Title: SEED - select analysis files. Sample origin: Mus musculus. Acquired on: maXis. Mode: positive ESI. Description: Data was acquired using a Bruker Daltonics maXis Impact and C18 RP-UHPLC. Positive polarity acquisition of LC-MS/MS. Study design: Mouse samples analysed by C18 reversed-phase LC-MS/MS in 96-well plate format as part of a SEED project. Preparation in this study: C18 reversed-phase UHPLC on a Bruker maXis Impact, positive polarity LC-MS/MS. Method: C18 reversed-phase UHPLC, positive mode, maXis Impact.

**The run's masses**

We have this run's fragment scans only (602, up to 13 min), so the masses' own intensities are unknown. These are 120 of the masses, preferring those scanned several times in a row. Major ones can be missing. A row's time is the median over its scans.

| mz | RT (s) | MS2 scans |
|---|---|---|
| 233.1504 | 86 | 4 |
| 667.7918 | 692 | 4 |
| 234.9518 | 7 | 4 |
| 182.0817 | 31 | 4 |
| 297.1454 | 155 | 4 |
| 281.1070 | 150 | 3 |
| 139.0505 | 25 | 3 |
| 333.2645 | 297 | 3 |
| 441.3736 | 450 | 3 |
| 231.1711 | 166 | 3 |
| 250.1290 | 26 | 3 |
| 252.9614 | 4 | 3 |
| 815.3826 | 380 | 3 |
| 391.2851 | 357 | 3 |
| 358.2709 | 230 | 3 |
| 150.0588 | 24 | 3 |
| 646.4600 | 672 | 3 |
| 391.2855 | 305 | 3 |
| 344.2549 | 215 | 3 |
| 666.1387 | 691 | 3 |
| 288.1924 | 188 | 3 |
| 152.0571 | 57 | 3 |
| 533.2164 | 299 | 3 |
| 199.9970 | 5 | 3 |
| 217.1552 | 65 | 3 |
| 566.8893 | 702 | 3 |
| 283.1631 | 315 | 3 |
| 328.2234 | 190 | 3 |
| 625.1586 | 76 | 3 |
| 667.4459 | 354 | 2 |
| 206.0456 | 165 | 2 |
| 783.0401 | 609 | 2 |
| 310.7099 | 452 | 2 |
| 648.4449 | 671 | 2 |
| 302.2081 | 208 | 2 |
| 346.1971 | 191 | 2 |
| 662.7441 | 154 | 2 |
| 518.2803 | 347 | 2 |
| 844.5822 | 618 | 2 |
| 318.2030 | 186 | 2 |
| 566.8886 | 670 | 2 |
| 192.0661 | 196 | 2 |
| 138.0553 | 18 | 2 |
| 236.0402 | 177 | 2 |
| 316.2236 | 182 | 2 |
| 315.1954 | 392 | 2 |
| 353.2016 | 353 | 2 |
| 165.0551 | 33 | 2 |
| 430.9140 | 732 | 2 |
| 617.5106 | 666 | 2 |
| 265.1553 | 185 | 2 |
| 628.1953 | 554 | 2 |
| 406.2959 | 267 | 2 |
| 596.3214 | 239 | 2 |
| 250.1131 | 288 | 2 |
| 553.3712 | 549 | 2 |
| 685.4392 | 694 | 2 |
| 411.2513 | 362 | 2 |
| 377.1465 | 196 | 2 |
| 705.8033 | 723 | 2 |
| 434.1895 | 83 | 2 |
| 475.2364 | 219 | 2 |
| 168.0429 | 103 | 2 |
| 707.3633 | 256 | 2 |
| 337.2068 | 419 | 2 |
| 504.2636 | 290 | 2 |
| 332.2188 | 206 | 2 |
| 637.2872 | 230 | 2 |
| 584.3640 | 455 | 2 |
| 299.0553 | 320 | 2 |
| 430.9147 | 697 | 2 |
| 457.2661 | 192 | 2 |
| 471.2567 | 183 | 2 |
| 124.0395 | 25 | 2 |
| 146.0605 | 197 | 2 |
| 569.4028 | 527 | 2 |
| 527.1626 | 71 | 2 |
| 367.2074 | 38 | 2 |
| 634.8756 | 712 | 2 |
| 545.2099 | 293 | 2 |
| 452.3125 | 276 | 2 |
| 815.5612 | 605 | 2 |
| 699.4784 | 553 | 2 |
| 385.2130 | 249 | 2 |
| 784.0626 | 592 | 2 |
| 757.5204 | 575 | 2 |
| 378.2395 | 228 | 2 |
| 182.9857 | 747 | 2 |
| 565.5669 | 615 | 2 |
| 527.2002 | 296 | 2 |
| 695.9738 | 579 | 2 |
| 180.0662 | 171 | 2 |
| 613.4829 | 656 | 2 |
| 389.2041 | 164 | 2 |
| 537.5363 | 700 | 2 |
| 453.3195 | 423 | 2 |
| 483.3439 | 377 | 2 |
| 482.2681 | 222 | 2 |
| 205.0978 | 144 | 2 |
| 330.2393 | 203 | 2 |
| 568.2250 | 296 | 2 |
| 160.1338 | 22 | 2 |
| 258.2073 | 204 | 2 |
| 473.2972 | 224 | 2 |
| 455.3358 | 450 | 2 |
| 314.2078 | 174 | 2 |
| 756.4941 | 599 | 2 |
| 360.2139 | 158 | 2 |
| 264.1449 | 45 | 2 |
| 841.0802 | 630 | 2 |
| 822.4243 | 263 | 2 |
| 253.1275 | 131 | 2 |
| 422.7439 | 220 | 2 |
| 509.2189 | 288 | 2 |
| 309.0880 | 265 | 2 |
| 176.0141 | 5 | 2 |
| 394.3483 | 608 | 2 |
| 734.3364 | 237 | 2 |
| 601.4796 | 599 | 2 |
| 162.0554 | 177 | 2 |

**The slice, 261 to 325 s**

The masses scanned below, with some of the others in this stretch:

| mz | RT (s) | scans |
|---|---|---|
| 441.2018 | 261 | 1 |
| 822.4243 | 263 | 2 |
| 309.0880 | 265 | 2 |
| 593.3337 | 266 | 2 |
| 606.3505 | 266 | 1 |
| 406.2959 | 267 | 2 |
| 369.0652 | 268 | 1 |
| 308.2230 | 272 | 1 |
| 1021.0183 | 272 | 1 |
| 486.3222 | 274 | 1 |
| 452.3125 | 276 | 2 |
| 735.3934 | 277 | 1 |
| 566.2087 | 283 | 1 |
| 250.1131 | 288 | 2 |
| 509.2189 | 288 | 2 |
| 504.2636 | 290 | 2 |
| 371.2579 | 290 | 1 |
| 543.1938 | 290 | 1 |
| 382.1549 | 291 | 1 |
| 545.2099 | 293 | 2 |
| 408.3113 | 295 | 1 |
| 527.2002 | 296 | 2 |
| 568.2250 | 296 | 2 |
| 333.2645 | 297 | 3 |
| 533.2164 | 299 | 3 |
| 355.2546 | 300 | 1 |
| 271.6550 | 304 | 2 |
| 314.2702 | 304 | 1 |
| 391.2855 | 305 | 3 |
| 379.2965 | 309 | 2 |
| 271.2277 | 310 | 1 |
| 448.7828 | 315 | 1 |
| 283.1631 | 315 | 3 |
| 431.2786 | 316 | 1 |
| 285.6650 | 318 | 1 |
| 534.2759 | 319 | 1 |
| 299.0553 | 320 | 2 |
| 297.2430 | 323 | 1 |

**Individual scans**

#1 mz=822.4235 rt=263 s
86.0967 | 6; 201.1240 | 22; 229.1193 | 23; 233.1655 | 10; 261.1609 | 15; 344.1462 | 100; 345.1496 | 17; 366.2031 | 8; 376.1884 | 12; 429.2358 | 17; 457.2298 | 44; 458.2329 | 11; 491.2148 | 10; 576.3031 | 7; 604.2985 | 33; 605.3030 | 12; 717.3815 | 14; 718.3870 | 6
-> C38H60N7O13+; most likely C38H59N7O13 as [M+H]+. No structure assigned. Estimated probability 0.78.
Annotated peaks:
  86.0967 C5H12N+
  201.1240 C9H17N2O3+
  229.1193 C10H17N2O4+
  233.1655 C14H21N2O+
  261.1609 C15H21N2O2+
  366.2031 C18H28N3O5+

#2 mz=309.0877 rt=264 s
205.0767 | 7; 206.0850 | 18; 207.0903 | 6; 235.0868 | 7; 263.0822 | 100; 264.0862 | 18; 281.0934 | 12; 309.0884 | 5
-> [M+H]+ of C17H12N2O4, probably Flazin, O=C(O)c1cc2c([nH]c3ccccc32)c(-c2ccc(CO)o2)n1. Estimated probability 0.81. Class: Harmala alkaloids.
Annotated peaks:
  205.0767 C14H9N2+ (C3H4O4 lost)
  206.0850 C14H10N2+•
  235.0868 C15H11N2O+ (C2H2O3 lost)
  263.0822 C16H11N2O2+ (CH2O2 lost)
  281.0934 C16H13N2O3+ (CO lost)
  309.0884 C17H13N2O4+ (precursor)
Chance of each structure for C17H12N2O4 [M+H]+:
  Flazin, O=C(O)c1cc2c([nH]c3ccccc32)c(-c2ccc(CO)o2)n1: 81%
  none of these: 19%

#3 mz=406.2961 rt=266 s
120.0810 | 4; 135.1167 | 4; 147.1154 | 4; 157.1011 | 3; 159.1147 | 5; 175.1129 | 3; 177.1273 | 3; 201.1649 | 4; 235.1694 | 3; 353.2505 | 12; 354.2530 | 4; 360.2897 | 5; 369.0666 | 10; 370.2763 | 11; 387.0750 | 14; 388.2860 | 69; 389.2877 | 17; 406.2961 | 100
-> C24H40NO4+; most likely C24H39NO4 as [M+H]+. No structure assigned. Estimated probability 0.74. Class: Steroids and steroid derivatives.
Annotated peaks:
  120.0810 C8H10N+
  135.1167 C10H15+
  157.1011 C12H13+
  175.1129 C12H15O+
  177.1273 C12H17O+
  201.1649 C15H21+
  235.1694 C15H23O2+ (C9H17NO2 lost)
  360.2897 C23H38NO2+ (CH2O2 lost)
  370.2763 C24H36NO2+ (2 H2O lost)
  388.2860 C24H38NO3+ (H2O lost)
  406.2961 C24H40NO4+ (precursor)
Chance of each structure for C24H39NO4 [M+H]+:
  CC(CCC(=O)O)C1CCC2C3C(=NO)CC4CC(O)CCC4(C)C3CCC12C: 13%
  CC(CCC(=O)O)C1CCC2C3NC(=O)CC4CC(O)CCC4(C)C3CCC12C: 10%
  CC(CCC(=O)O)C1CCC2C3CCC4CC(O)CCC4(C)C3CC(=O)NC12C: 6%
  CC(CCC(=O)O)C1CCC2C3C(N)C(=O)C4CC(O)CCC4(C)C3CCC12C (in silico): 6%
  CC(CCC(=O)O)C1CCC2C1(C)CCC1C3(C)CCC(O)CC3CC(=O)C12N: 4%
  none of these: 61%

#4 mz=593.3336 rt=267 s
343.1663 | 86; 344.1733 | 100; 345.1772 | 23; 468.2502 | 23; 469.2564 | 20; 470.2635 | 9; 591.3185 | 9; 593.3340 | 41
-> C33H45N4O6+; most likely C33H44N4O6 as [M+H]+. No structure assigned. Estimated probability 0.73. Class: Tetrapyrroles and derivatives.
Annotated peaks:
  343.1663 C19H23N2O4+
  344.1733 C19H24N2O4+•
  468.2502 C26H34N3O5+ (C7H11NO lost)
  593.3340 C33H45N4O6+ (precursor)
Chance of each structure for C33H44N4O6 [M+H]+:
  CCC1=C(C)C(Cc2[nH]c(C=C3N=C(CC4NC(=O)C(C)C4CC)C(C)=C3CCC(=O)O)c(CCC(=O)O)c2C)NC1=O (in silico): 16%
  none of these: 84%

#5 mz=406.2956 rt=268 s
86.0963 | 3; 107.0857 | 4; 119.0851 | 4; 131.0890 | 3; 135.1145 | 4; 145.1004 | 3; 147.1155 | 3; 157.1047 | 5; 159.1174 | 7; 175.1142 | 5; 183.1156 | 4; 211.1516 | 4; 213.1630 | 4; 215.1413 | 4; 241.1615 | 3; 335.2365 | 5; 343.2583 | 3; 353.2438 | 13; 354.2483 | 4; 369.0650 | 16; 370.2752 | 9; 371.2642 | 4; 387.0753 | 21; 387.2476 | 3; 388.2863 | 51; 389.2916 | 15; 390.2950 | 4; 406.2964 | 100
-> Ion formula C24H40NO4+; adduct and structure open. Estimated probability 0.91.
Annotated peaks:
  86.0963 C5H12N+
  107.0857 C8H11+
  119.0851 C9H11+
  159.1174 C12H15+
  370.2752 C24H36NO2+ (2 H2O lost)
  388.2863 C24H38NO3+ (H2O lost)
  406.2964 C24H40NO4+ (precursor)
Chance of each structure for C24H39NO4 [M+H]+:
  CC(CCC(=O)O)C1CCC2C3CCC4CC(O)CCC4(C)C3CC(=O)NC12C: 15%
  CC(CCC(=O)O)C1CCC2C3C(O)CC4CC(N)CCC4(C)C3CC(=O)C12C: 12%
  CC(CCC(=O)O)C1CCC2C3C(=NO)CC4CC(O)CCC4(C)C3CCC12C: 9%
  none of these: 64%

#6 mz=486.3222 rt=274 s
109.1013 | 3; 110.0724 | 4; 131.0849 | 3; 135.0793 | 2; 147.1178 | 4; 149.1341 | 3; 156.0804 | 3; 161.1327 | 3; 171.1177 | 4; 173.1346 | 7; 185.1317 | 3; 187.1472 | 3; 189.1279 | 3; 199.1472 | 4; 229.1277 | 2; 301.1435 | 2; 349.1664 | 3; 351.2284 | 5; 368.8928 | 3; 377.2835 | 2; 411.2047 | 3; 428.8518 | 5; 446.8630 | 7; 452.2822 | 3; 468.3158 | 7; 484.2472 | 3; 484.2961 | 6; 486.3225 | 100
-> Ion formula probably C29H44NO5+. A better scan would help confirm this.

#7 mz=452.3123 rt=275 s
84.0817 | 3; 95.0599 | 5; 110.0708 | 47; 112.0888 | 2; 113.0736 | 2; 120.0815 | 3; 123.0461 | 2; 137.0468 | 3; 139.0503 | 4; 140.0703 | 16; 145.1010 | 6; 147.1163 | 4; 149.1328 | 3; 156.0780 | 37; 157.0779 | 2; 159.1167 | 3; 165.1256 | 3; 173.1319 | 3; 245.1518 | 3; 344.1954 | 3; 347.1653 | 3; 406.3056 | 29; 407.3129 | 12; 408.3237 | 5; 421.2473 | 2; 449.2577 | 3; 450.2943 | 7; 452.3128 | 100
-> C24H42N3O5+; most likely C24H41N3O5 as [M+H]+. No structure assigned. A better scan would help confirm this. Estimated probability 0.76.
Annotated peaks:
  84.0817 C5H10N+
  95.0599 C5H7N2+
  110.0708 C5H8N3+
  120.0815 C8H10N+
  139.0503 C6H7N2O2+
  140.0703 C7H10NO2+
  145.1010 C11H13+
  149.1328 C11H17+
  156.0780 C6H10N3O2+
  159.1167 C12H15+
  408.3237 C23H42N3O3+ (CO2 lost)
  452.3128 C24H42N3O5+ (precursor)
Chance of each structure for C24H41N3O5 [M+H]+:
  O=C(O)CCCCCCCCCCCCCCCCC(=O)NC(Cc1cnc[nH]1)C(=O)O (in silico): 9%
  O=C(CCCCCCCC1OC1CCCCCCCCO)NC(Cc1cnc[nH]1)C(=O)O (in silico): 5%
  none of these: 86%

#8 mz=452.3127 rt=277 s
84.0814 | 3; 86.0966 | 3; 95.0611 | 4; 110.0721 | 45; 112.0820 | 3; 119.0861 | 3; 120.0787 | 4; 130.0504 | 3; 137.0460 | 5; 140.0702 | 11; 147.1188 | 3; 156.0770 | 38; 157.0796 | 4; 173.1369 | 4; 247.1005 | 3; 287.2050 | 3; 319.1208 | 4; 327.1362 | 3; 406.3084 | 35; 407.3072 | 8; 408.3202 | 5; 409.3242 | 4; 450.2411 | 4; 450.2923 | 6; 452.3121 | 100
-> C24H42N3O5+; most likely C24H41N3O5 as [M+H]+. No structure assigned. Estimated probability 0.92. Class: Carboxylic acids and derivatives.
Annotated peaks:
  84.0814 C5H10N+
  86.0966 C5H12N+
  95.0611 C5H7N2+
  110.0721 C5H8N3+
  119.0861 C9H11+
  130.0504 C5H8NO3+
  140.0702 C7H10NO2+
  156.0770 C6H10N3O2+
  406.3084 C23H40N3O3+ (CH2O2 lost)
  452.3121 C24H42N3O5+ (precursor)
Chance of each structure for C24H41N3O5 [M+H]+:
  O=C(O)CCCCCCCCCCCCCCCCC(=O)NC(Cc1cnc[nH]1)C(=O)O (in silico): 12%
  O=C(CCCCCCCC1OC1CCCCCCCCO)NC(Cc1cnc[nH]1)C(=O)O (in silico): 4%
  none of these: 84%

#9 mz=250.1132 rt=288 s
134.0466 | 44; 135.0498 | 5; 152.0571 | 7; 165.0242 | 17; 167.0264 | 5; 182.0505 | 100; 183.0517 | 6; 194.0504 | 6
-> C11H16N5S+; most likely C11H15N5S as [M+H]+. No structure assigned. Estimated probability 0.98. Class: Imidazopyrimidines.
Annotated peaks:
  134.0466 C5H4N5+ (C6H12S lost)
  165.0242 C6H5N4S+ (C5H11N lost)
  182.0505 C6H8N5S+ (C5H8 lost)
  194.0504 C7H8N5S+ (C4H8 lost)
Chance of each structure for C11H15N5S [M+H]+:
  N-(3-methylbut-2-enyl)-2-methylsulfanyl-7H-purin-6-amine, CSc1nc(NCC=C(C)C)c2[nH]cnc2n1: 34%
  none of these: 66%

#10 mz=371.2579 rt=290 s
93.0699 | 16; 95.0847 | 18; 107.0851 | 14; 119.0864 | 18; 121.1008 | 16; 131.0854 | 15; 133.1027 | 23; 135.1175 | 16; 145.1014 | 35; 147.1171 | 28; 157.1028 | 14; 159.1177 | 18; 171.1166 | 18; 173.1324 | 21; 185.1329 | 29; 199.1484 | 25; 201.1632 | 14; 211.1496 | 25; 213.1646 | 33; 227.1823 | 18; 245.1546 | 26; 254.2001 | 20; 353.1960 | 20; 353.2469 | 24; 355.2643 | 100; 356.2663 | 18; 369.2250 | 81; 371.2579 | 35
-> Ion formula C24H35O3+; adduct and structure open.

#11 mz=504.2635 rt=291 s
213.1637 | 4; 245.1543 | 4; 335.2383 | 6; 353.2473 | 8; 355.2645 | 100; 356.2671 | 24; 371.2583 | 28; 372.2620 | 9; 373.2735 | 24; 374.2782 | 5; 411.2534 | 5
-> Ion formula probably C24H42NO8S+. A better scan would help confirm this.

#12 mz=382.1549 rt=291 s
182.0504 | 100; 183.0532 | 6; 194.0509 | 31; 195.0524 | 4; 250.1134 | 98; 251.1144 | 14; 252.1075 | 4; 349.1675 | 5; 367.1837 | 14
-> [M+H]+ of C16H23N5O4S, probably CSc1nc(NCC=C(C)C)c2ncn(C3OC(CO)C(O)C3O)c2n1. Estimated probability 0.74. Class: Purine nucleosides.
Annotated peaks:
  182.0504 C6H8N5S+
  194.0509 C7H8N5S+ (C9H16O4 lost)
  250.1134 C11H16N5S+ (C5H8O4 lost)
Chance of each structure for C16H23N5O4S [M+H]+:
  CSc1nc(NCC=C(C)C)c2ncn(C3OC(CO)C(O)C3O)c2n1: 74%
  none of these: 26%

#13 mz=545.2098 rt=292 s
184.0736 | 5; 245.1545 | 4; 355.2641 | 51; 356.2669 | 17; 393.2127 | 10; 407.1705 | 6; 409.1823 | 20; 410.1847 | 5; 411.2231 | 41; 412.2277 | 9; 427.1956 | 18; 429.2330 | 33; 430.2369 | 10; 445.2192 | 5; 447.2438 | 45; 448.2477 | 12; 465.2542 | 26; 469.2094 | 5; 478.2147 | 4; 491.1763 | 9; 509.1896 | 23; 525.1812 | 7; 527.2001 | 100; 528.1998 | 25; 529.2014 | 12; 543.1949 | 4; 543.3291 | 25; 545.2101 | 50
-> Mass differences fit H2O to 527.2001, 2 H2O to 509.1896, SO3 to 465.2542.

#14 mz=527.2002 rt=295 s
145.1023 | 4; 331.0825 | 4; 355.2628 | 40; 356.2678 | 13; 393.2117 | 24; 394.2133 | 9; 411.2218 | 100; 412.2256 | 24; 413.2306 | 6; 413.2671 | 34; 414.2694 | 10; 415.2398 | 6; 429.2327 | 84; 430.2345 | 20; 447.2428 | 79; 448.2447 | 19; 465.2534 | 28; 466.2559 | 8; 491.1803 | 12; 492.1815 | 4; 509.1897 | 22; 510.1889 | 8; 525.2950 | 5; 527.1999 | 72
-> Ranked ion formulas (unconfirmed): C23H35N4O6S2+ 0.09. Mass differences fit H2O to 509.1897, 2 H2O to 491.1803, SO3 to 447.2428.

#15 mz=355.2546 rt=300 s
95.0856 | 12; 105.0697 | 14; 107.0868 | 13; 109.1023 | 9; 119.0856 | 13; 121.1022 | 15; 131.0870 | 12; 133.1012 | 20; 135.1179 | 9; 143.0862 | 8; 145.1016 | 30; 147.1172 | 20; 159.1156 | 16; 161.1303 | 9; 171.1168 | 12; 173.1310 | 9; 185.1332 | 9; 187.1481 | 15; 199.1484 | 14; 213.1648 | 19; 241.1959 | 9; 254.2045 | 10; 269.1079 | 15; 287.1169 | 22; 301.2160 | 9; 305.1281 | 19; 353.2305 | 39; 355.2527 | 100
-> Small ions: 147.1172 C11H15+, 145.1016 C11H13+, 143.0862 C11H11+, 135.1179 C10H15+, 133.1012 C10H13+, 121.1022 C9H13+, 119.0856 C9H11+, 105.0697 C8H9+, 95.0856 C7H11+.

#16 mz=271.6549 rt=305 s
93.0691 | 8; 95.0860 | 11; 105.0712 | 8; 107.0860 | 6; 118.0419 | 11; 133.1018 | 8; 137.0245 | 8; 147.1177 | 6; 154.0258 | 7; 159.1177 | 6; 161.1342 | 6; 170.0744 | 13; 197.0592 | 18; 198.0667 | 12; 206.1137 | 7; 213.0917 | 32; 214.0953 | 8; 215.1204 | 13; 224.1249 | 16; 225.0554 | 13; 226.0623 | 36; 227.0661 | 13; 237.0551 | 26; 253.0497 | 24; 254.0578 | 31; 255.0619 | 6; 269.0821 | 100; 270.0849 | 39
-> No confident match or formula.

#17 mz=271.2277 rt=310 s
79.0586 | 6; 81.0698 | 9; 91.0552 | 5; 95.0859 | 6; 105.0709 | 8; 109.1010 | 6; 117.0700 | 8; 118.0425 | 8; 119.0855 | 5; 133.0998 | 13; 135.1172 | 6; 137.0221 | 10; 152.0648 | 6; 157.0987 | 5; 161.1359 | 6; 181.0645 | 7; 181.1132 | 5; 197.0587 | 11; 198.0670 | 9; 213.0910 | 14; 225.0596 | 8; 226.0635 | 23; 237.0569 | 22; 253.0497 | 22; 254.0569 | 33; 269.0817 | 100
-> Ion formula probably C16H31O3+. Another ion of the same compound would help confirm this. Some main peaks are unassigned, so the spectrum may be mixed.

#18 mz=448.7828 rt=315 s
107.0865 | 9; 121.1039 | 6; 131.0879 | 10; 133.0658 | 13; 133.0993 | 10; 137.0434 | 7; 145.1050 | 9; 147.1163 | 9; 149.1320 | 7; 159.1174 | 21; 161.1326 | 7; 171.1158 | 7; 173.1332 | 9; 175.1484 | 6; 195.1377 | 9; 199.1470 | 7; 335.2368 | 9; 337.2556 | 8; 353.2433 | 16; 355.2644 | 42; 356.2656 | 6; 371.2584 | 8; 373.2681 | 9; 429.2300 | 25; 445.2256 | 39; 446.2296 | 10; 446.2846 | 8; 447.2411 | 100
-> Small ions: 173.1332 C13H17+, 161.1326 C12H17+, 159.1174 C12H15+, 107.0865 C8H11+.

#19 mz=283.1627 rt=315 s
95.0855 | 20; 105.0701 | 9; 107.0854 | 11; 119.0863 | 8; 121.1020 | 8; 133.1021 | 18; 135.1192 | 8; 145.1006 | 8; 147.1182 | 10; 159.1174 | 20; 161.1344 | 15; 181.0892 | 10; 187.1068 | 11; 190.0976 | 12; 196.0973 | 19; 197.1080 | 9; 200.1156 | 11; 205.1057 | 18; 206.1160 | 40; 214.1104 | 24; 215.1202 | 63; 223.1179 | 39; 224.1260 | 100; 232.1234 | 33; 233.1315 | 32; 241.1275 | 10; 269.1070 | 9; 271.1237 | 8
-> Small ions: 95.0855 C7H11+.

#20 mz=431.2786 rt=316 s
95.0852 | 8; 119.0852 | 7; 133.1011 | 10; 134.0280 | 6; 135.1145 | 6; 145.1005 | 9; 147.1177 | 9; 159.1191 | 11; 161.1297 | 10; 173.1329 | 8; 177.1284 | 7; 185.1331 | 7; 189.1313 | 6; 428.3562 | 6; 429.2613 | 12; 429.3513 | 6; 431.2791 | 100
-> Ion formula C24H40NaO5+; adduct and structure open. Estimated probability 0.94. Class: Steroids and steroid derivatives. A better scan would help confirm this.
Annotated peaks:
  95.0852 C7H11+
  119.0852 C9H11+
  133.1011 C10H13+
  147.1177 C11H15+
  173.1329 C13H17+
  177.1284 C12H17O+
  185.1331 C14H17+
  431.2791 C24H40NaO5+ (precursor)

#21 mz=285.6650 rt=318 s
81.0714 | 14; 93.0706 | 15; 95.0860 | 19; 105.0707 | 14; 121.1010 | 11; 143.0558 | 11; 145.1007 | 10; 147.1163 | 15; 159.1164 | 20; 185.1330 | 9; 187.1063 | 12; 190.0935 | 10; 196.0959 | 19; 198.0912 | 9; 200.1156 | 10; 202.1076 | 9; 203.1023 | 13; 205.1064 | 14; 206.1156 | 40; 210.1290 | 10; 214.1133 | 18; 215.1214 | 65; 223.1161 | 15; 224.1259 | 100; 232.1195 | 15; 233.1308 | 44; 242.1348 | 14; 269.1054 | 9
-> Not annotated.

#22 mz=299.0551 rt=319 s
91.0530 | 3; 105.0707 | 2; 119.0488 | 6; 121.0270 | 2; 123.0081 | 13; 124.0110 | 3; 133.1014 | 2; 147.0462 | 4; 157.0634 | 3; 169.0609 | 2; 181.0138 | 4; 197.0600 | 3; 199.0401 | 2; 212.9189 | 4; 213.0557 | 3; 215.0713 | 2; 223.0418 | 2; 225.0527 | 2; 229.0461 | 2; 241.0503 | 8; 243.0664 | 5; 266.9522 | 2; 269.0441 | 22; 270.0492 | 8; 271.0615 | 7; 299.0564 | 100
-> Ion formula C16H11O6+; adduct and structure open.

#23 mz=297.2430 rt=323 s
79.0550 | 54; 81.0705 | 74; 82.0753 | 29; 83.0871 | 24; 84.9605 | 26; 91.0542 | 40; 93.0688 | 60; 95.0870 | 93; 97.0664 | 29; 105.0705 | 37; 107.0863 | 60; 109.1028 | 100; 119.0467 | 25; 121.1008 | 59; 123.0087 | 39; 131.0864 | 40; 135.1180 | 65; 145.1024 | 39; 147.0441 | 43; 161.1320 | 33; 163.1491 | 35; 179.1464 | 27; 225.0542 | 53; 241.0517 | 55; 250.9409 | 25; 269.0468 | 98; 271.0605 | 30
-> Ion formula C18H33O3+; adduct and structure open.

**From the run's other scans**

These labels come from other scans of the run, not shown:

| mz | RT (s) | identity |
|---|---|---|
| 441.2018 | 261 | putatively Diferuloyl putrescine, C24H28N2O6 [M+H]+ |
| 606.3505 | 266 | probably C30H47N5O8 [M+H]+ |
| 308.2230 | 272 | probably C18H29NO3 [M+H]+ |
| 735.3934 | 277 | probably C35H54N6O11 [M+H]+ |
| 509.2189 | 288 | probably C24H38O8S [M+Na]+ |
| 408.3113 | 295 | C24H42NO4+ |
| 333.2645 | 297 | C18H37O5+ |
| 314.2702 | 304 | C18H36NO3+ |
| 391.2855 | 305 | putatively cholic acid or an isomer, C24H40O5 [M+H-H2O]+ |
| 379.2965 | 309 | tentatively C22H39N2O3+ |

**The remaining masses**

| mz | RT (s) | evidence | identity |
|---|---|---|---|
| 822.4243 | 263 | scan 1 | probably C38H59N7O13 [M+H]+ |
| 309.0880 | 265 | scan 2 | likely Flazin, C17H12N2O4 [M+H]+ |
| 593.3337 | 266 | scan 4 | probably C33H44N4O6 [M+H]+ |
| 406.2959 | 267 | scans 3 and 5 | probably C24H39NO4 [M+H]+ |
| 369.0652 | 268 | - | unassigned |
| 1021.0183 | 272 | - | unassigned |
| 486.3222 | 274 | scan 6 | tentatively C29H44NO5+ |
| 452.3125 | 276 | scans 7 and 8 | probably C24H41N3O5 [M+H]+ |
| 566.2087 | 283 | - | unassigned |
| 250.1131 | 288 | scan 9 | probably C11H15N5S [M+H]+ |
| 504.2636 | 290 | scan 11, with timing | probably [M+NH4]+ of the molecule that gives 509.2189 (C24H38O8S) |
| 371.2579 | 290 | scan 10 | probably C24H35O3+ |
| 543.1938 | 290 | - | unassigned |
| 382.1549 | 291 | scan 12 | likely CSc1nc(NCC=C(C)C)c2ncn(C3OC(CO)C(O)C3O)c2n1, C16H23N5O4S [M+H]+ |
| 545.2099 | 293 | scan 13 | unassigned |
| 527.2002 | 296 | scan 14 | unassigned |
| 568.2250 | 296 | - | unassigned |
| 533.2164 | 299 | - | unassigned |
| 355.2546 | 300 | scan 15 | unassigned |
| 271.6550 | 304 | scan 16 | unassigned |
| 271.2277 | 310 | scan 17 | tentatively C16H31O3+ (the spectrum may be mixed) |
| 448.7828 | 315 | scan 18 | unassigned |
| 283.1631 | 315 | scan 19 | unassigned |
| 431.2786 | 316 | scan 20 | probably C24H40NaO5+ |
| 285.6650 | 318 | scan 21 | unassigned |
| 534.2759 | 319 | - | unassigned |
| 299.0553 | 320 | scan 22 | probably C16H11O6+ |
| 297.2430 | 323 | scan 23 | probably C18H33O3+ |

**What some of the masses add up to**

- At 288 s, 2 masses probably come from one molecule, C24H38O8S: 509.2189 [M+Na]+ and 504.2636 [M+NH4]+.